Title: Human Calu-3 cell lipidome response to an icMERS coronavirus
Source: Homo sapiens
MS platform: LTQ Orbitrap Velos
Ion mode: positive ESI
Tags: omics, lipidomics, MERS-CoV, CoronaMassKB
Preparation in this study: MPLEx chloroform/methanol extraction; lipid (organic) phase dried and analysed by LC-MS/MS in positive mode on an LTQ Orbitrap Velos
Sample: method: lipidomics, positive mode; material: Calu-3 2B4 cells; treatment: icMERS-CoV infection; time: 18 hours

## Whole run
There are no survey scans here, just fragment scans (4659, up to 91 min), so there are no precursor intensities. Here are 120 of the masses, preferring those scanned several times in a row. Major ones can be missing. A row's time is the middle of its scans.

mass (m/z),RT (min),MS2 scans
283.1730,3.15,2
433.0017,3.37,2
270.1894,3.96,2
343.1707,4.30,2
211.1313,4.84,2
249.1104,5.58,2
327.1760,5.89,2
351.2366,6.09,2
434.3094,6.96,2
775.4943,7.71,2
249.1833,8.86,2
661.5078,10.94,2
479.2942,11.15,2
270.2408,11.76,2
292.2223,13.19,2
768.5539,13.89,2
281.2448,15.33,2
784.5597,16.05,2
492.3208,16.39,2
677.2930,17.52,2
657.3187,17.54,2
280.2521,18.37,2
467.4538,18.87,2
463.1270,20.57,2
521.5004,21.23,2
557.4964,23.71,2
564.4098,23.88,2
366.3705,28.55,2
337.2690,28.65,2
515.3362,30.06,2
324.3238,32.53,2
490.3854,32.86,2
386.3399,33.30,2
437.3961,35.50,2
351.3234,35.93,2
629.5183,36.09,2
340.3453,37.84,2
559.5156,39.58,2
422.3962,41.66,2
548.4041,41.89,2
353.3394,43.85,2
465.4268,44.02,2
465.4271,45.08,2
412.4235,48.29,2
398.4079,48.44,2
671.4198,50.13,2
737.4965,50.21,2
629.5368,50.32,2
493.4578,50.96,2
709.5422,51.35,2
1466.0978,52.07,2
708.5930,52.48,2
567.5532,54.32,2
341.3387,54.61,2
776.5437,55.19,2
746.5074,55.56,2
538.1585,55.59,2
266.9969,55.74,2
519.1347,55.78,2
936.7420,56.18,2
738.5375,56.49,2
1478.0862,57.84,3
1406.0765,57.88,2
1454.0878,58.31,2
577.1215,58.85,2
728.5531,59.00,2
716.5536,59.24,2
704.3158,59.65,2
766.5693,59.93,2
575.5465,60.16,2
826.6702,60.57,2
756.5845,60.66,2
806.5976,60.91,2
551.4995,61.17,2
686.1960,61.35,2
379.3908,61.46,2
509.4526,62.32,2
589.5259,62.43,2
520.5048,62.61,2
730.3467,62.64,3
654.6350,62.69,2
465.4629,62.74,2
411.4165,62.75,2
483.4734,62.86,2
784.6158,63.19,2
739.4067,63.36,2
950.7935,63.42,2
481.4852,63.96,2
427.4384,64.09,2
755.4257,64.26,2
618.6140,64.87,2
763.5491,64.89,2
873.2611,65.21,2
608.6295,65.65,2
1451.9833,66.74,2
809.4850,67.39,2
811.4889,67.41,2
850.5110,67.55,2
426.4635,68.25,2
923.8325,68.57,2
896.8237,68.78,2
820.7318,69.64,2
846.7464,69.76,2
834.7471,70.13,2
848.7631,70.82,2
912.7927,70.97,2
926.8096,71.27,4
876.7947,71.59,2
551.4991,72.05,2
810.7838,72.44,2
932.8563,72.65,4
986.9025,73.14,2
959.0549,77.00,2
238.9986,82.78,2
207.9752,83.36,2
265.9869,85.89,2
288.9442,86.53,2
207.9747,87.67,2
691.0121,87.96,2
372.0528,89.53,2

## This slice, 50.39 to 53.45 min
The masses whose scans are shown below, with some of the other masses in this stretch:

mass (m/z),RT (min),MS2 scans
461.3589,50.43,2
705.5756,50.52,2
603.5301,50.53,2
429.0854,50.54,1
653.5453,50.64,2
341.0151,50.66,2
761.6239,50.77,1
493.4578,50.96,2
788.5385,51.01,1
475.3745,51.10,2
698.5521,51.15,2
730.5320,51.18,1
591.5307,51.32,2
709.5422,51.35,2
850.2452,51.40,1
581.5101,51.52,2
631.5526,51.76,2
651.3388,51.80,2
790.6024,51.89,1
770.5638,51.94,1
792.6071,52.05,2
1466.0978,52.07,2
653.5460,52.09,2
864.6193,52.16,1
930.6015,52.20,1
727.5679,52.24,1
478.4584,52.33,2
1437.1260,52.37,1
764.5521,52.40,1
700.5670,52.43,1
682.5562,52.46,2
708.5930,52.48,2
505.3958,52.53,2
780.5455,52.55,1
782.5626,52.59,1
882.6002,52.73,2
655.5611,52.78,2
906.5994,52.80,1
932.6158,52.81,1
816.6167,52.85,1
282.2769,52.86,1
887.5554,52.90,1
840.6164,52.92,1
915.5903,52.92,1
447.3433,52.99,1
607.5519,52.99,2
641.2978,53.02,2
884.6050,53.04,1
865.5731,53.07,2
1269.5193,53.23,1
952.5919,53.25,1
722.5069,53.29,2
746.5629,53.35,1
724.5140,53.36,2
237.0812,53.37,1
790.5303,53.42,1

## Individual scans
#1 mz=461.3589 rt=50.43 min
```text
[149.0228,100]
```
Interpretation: Ion formula C29H49O4+; adduct and structure open. Likely class: Benzene and substituted derivatives.
Annotated peaks:
- 149.0228: C8H5O3+

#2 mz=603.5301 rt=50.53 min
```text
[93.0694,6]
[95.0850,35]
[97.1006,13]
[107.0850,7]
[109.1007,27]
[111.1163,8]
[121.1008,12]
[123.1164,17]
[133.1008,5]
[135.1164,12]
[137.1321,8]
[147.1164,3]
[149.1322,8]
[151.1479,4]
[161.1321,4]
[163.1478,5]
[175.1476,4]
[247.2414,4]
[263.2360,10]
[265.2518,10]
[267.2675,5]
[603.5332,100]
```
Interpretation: Likely formula C39H72O5 ([M+H-H2O]+, ion C39H71O4+). Likely class: Glycerolipids.
Annotated peaks:
- 93.0694: C7H9+
- 95.0850: C7H11+
- 97.1006: C7H13+
- 107.0850: C8H11+
- 109.1007: C8H13+
- 111.1163: C8H15+
- 121.1008: C9H13+
- 123.1164: C9H15+
- 133.1008: C10H13+
- 135.1164: C10H15+
- 137.1321: C10H17+
- 147.1164: C11H15+
- 149.1322: C11H17+
- 151.1479: C11H19+
- 161.1321: C12H17+
- 163.1478: C12H19+
- 175.1476: C13H19+
- 247.2414: C18H31+
- 263.2360: C18H31O+
- 265.2518: C18H33O+
- 267.2675: C18H35O+
- 603.5332: precursor

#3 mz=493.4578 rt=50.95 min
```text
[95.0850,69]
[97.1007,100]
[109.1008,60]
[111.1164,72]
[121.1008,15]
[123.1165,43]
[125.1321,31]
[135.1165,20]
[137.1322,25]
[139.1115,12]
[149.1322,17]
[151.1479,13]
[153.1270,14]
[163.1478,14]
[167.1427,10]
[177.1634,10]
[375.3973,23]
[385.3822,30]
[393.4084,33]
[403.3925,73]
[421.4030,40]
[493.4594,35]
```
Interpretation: Tentative composition C32H61O3+. Another ion of the same compound would help confirm this.
Annotated peaks:
- 95.0850: C7H11+
- 97.1007: C7H13+
- 109.1008: C8H13+
- 111.1164: C8H15+
- 121.1008: C9H13+
- 123.1165: C9H15+
- 125.1321: C9H17+
- 135.1165: C10H15+
- 137.1322: C10H17+
- 139.1115: C9H15O+
- 149.1322: C11H17+
- 151.1479: C11H19+
- 153.1270: C10H17O+
- 163.1478: C12H19+
- 167.1427: C11H19O+
- 177.1634: C13H21+
- 375.3973: C27H51+ loss of C5H10O3
- 393.4084: C27H53O+ loss of C5H8O2
- 403.3925: C28H51O+ loss of C4H10O2
- 421.4030: C28H53O2+ loss of C4H8O
- 493.4594: precursor

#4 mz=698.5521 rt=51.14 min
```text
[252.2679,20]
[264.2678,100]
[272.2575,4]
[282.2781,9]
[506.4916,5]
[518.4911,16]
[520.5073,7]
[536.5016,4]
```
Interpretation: [M+H]+ of HexCer 18:1;O2/16:1, C40H75NO8 (rule-based lipid annotation). Double-bond positions are not determined.
Annotated peaks:
- 252.2679: C17H34N+
- 264.2678: C18H34N+
- 272.2575: C16H34NO2+
- 282.2781: C18H36NO+
- 506.4916: C33H64NO2+ loss of C7H12O6
- 518.4911: C34H64NO2+ loss of C6H12O6
- 520.5073: C34H66NO2+ loss of C6H10O6

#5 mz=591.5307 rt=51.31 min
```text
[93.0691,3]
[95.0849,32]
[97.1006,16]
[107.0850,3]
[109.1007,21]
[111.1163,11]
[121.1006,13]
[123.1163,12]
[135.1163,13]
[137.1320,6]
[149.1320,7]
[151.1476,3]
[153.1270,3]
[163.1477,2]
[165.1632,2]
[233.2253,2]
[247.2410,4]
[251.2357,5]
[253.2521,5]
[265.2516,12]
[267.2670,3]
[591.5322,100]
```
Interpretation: Ion formula C38H71O4+; adduct and structure open. Likely class: Glycerolipids.
Annotated peaks:
- 93.0691: C7H9+
- 95.0849: C7H11+
- 97.1006: C7H13+
- 107.0850: C8H11+
- 109.1007: C8H13+
- 111.1163: C8H15+
- 121.1006: C9H13+
- 123.1163: C9H15+
- 135.1163: C10H15+
- 137.1320: C10H17+
- 149.1320: C11H17+
- 151.1476: C11H19+
- 153.1270: C10H17O+
- 163.1477: C12H19+
- 165.1632: C12H21+
- 233.2253: C17H29+
- 247.2410: C18H31+
- 251.2357: C17H31O+
- 253.2521: C17H33O+
- 265.2516: C18H33O+
- 267.2670: C18H35O+
- 591.5322: precursor

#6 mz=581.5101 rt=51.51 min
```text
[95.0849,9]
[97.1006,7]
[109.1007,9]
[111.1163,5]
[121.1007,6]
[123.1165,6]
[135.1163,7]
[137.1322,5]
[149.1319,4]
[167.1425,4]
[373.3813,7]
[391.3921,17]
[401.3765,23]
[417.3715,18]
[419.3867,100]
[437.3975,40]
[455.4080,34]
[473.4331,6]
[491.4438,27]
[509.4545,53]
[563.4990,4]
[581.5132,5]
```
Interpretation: Tentative composition C36H69O5+.
Annotated peaks:
- 95.0849: C7H11+
- 97.1006: C7H13+
- 109.1007: C8H13+
- 111.1163: C8H15+
- 121.1007: C9H13+
- 123.1165: C9H15+
- 135.1163: C10H15+
- 137.1322: C10H17+
- 149.1319: C11H17+
- 373.3813: C27H49+
- 391.3921: C27H51O+ loss of C9H18O4
- 419.3867: C28H51O2+ loss of C8H18O3
- 437.3975: C28H53O3+ loss of C8H16O2
- 455.4080: C28H55O4+ loss of C8H14O
- 491.4438: C32H59O3+ loss of C4H10O2
- 509.4545: C32H61O4+ loss of C4H8O
- 563.4990: C36H67O4+ loss of H2O
- 581.5132: precursor

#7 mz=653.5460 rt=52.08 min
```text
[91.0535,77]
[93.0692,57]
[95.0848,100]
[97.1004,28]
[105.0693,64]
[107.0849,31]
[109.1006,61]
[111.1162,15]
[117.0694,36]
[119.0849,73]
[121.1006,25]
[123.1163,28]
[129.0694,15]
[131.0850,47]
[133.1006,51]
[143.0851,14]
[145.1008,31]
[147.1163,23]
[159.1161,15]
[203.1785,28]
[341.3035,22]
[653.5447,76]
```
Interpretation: Ion formula C43H73O4+; adduct and structure open. Likely class: Glycerolipids.
Annotated peaks:
- 91.0535: C7H7+
- 93.0692: C7H9+
- 95.0848: C7H11+
- 97.1004: C7H13+
- 105.0693: C8H9+
- 107.0849: C8H11+
- 109.1006: C8H13+
- 111.1162: C8H15+
- 117.0694: C9H9+
- 119.0849: C9H11+
- 121.1006: C9H13+
- 123.1163: C9H15+
- 129.0694: C10H9+
- 131.0850: C10H11+
- 133.1006: C10H13+
- 143.0851: C11H11+
- 145.1008: C11H13+
- 147.1163: C11H15+
- 159.1161: C12H15+
- 203.1785: C15H23+
- 341.3035: C21H41O3+
- 653.5447: precursor

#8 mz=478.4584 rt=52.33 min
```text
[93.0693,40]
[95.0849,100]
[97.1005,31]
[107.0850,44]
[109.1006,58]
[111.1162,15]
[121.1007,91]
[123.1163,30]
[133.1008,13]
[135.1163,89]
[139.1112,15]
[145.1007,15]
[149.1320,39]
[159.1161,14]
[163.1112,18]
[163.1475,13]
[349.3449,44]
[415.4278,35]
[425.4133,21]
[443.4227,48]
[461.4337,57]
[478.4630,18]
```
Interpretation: Ion formula C31H60NO2+; adduct and structure open.
Annotated peaks:
- 93.0693: C7H9+
- 95.0849: C7H11+
- 97.1005: C7H13+
- 107.0850: C8H11+
- 109.1006: C8H13+
- 111.1162: C8H15+
- 121.1007: C9H13+
- 123.1163: C9H15+
- 133.1008: C10H13+
- 135.1163: C10H15+
- 139.1112: C9H15O+
- 145.1007: C11H13+
- 149.1320: C11H17+
- 159.1161: C12H15+
- 163.1112: C11H15O+
- 163.1475: C12H19+
- 349.3449: C24H45O+ loss of C7H15NO
- 415.4278: C30H55+ loss of CH5NO2
- 425.4133: C31H53+ loss of 2 H2O + NH3
- 443.4227: C31H55O+ loss of H2O + NH3
- 461.4337: C31H57O2+ loss of NH3
- 478.4630: precursor

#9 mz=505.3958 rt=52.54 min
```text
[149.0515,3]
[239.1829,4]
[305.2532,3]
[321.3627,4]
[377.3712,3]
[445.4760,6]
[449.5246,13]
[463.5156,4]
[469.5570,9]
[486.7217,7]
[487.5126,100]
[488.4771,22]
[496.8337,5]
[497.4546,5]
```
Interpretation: Tentative composition C30H53N2O4+. A better scan would help confirm this.

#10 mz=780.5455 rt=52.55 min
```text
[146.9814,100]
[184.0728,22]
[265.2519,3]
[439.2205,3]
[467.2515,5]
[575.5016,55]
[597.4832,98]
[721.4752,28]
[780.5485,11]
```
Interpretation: Likely formula C42H80NO8P ([M+Na]+, ion C42H80NNaO8P+). Likely class: Glycerophospholipids.
Annotated peaks:
- 146.9814: C2H5NaO4P+
- 467.2515: C23H41NaO6P+
- 721.4752: C39H71NaO8P+ loss of C3H9N
- 780.5485: precursor

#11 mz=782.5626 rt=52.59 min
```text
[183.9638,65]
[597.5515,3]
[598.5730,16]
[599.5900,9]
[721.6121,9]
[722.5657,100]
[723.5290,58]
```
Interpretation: Tentative composition C44H81NO8P+.
Annotated peaks:
- 183.9638: C2H3NO7P+
- 598.5730: C37H76NO4+ loss of C7H5O4P
- 723.5290: C42H76O7P+ loss of C2H5NO

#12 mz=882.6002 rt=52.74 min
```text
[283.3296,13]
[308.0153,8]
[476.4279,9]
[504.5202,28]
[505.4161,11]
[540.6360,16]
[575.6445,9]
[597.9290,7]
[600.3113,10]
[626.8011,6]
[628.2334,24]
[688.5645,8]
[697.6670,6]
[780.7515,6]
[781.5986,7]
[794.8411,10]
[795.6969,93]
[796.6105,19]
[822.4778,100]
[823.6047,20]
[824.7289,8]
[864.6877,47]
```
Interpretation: Tentative composition C45H89NO13P+. Another ion of the same compound would help confirm this. Some main peaks are unassigned, so the spectrum may be mixed.

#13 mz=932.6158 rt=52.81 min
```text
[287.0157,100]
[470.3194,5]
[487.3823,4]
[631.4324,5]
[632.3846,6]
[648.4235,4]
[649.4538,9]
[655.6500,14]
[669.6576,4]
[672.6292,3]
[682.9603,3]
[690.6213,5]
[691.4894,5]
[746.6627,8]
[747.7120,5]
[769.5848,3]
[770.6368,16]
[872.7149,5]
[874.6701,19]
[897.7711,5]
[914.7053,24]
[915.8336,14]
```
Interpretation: Tentatively the lipid PI 40:4 (C49H87O13P, [M+NH4]+).
Annotated peaks:
- 287.0157: C7H12O10P+
- 631.4324: C34H64O8P+
- 690.6213: C40H84NO7+
- 691.4894: C37H72O9P+
- 746.6627: C47H88NO5+ loss of C2H3O8P
- 770.6368: C45H89NO6P+ loss of C4H2O7

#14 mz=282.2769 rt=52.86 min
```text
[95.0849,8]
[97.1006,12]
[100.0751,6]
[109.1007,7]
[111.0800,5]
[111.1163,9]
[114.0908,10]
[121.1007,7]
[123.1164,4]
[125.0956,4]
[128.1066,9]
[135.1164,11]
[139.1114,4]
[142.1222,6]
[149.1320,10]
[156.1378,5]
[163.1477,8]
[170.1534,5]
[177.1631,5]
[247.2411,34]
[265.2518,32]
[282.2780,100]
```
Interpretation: Tentatively the lipid FA 18:1 amide (C18H35NO, [M+H]+).
Annotated peaks:
- 95.0849: C7H11+ loss of C11H25NO
- 97.1006: C7H13+ loss of C11H23NO
- 100.0751: C5H10NO+ loss of C13H26
- 109.1007: C8H13+ loss of C10H23NO
- 111.0800: C7H11O+ loss of C11H25N
- 111.1163: C8H15+ loss of C10H21NO
- 114.0908: C6H12NO+ loss of C12H24
- 121.1007: C9H13+
- 123.1164: C9H15+ loss of C9H21NO
- 125.0956: C8H13O+ loss of C10H23N
- 128.1066: C7H14NO+ loss of C11H22
- 135.1164: C10H15+
- 139.1114: C9H15O+ loss of C9H21N
- 142.1222: C8H16NO+ loss of C10H20
- 149.1320: C11H17+
- 156.1378: C9H18NO+ loss of C9H18
- 170.1534: C10H20NO+ loss of C8H16
- 247.2411: C18H31+ loss of H2O + NH3
- 265.2518: C18H33O+ loss of NH3
- 282.2780: precursor

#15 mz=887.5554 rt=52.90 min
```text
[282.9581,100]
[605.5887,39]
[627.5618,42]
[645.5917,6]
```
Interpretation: Tentative composition C45H85NaO13P+. A better scan would help confirm this.

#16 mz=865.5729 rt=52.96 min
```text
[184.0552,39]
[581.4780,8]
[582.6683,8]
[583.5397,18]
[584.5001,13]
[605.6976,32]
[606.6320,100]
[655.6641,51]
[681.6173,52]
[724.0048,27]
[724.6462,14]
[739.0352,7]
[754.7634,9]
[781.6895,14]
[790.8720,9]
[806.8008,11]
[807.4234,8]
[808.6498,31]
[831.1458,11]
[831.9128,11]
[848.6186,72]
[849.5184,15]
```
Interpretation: Tentative composition C45H86O13P+. Another ion of the same compound would help confirm this. Some main peaks are unassigned, so the spectrum may be mixed.

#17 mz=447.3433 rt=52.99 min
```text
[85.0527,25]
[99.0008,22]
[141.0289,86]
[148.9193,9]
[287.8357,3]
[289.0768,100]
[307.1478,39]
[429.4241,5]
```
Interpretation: Tentative composition C28H47O4+. A better scan would help confirm this. Some main peaks are unassigned, so the spectrum may be mixed.

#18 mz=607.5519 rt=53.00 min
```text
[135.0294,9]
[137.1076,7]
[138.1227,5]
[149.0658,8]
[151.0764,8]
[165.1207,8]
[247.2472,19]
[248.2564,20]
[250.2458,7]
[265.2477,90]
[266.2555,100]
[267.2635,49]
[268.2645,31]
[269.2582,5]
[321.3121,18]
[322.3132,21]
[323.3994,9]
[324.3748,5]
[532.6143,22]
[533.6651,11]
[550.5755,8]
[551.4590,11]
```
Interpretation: Tentative composition C39H73O4+. What was isolated is the M+2 isotope of that ion.

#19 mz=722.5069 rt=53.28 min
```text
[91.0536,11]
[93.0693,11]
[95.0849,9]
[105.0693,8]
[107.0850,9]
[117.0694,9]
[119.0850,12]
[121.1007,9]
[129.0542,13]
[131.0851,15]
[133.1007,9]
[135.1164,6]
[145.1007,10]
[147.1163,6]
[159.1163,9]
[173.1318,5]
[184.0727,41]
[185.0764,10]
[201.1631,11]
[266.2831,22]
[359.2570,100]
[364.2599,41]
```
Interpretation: Ion formula C41H73NO7P+; adduct and structure open. Likely class: Glycerophospholipids.
Annotated peaks:
- 91.0536: C7H7+
- 93.0693: C7H9+
- 95.0849: C7H11+
- 105.0693: C8H9+
- 107.0850: C8H11+
- 117.0694: C9H9+
- 119.0850: C9H11+
- 121.1007: C9H13+
- 129.0542: C6H9O3+
- 131.0851: C10H11+
- 133.1007: C10H13+
- 135.1164: C10H15+
- 145.1007: C11H13+
- 147.1163: C11H15+
- 159.1163: C12H15+
- 173.1318: C13H17+
- 184.0727: C5H15NO4P+
- 201.1631: C15H21+
- 266.2831: C18H36N+
- 359.2570: C23H35O3+
- 364.2599: C18H39NO4P+

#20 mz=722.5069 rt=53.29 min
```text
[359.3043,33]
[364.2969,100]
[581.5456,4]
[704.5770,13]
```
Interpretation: Ion formula C41H73NO7P+; adduct and structure open. Likely class: Glycerophospholipids. A better scan would help confirm this.
Annotated peaks:
- 364.2969: C19H43NO3P+

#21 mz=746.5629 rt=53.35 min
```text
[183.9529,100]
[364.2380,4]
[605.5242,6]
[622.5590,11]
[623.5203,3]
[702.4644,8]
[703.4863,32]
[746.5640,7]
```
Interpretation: Tentative composition C41H81NO8P+. A better scan would help confirm this. Some main peaks are unassigned, so the spectrum may be mixed.

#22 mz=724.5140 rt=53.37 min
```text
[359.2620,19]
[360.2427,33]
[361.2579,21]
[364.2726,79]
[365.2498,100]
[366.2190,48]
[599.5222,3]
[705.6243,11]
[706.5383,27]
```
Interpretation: Tentative composition C41H73NO7P+. What was isolated is the M+2 isotope of that ion.

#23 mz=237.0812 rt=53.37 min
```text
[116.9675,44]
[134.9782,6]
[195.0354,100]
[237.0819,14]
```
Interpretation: Reads as inorganic or metal-containing ion.

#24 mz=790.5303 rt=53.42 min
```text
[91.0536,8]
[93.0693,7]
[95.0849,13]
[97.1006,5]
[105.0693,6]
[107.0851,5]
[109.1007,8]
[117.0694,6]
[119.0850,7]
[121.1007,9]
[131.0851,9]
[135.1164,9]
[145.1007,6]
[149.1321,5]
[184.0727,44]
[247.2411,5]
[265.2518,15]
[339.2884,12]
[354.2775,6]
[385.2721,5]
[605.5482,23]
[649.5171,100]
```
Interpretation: Tentative composition C45H77NO8P+. A better scan would help confirm this.
Annotated peaks:
- 91.0536: C7H7+
- 93.0693: C7H9+
- 95.0849: C7H11+
- 97.1006: C7H13+
- 105.0693: C8H9+
- 107.0851: C8H11+
- 109.1007: C8H13+
- 117.0694: C9H9+
- 119.0850: C9H11+
- 121.1007: C9H13+
- 131.0851: C10H11+
- 135.1164: C10H15+
- 145.1007: C11H13+
- 149.1321: C11H17+
- 184.0727: C5H15NO4P+
- 247.2411: C18H31+
- 265.2518: C18H33O+
- 339.2884: C21H39O3+
- 354.2775: C24H36NO+
- 385.2721: C25H37O3+
- 605.5482: C39H73O4+ loss of C6H4NO4P
- 649.5171: C43H69O4+ loss of C2H8NO4P

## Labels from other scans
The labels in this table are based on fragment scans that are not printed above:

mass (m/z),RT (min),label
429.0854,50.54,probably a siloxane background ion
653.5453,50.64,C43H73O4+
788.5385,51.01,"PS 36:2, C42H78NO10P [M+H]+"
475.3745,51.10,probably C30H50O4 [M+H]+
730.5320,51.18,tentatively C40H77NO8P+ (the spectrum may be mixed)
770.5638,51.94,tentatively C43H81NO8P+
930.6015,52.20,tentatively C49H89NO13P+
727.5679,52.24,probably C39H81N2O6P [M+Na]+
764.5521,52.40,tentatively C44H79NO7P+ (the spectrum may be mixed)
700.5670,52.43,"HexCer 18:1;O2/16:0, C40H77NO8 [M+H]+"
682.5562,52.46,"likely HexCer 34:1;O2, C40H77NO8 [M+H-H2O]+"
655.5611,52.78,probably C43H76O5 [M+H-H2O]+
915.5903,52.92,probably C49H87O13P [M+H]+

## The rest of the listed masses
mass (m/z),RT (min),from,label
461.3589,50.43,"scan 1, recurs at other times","C29H49O4+ (perhaps background, or a peak's tail)"
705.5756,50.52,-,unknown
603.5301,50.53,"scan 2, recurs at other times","probably C39H72O5 [M+H-H2O]+ (perhaps background, or a peak's tail)"
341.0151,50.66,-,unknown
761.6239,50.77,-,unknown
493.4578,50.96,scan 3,tentatively C32H61O3+
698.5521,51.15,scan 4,"HexCer 18:1;O2/16:1, C40H75NO8 [M+H]+"
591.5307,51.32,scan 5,C38H71O4+
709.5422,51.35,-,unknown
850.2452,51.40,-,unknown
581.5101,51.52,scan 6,tentatively C36H69O5+
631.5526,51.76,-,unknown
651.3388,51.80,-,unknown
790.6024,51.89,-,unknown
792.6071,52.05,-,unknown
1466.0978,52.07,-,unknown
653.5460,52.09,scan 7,C43H73O4+
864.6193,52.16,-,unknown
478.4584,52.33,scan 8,C31H60NO2+
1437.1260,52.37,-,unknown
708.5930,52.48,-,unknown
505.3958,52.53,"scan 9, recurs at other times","tentatively C30H53N2O4+ (perhaps background, or a peak's tail)"
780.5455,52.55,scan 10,probably C42H80NO8P [M+Na]+
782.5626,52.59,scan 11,tentatively C44H81NO8P+
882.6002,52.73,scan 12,tentatively C45H89NO13P+ (the spectrum may be mixed)
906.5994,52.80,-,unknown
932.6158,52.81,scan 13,"tentatively PI 40:4, C49H87O13P [M+NH4]+"
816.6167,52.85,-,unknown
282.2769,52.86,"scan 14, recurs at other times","tentatively FA 18:1 amide, C18H35NO [M+H]+, usually a lab contaminant (perhaps background, or a peak's tail)"
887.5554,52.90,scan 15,tentatively C45H85NaO13P+
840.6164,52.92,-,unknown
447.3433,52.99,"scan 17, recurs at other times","tentatively C28H47O4+ (the spectrum may be mixed) (perhaps background, or a peak's tail)"
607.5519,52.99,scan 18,perhaps an isotope peak of C39H73O4+
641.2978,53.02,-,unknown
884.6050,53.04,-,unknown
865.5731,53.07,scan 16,tentatively C45H86O13P+ (the spectrum may be mixed)
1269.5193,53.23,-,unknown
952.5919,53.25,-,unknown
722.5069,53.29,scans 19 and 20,C41H73NO7P+
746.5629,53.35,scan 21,tentatively C41H81NO8P+ (the spectrum may be mixed)
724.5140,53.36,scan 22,perhaps an isotope peak of C41H73NO7P+
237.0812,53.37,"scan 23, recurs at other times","probably an inorganic or metal-containing ion (perhaps background, or a peak's tail)"
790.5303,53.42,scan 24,tentatively C45H77NO8P+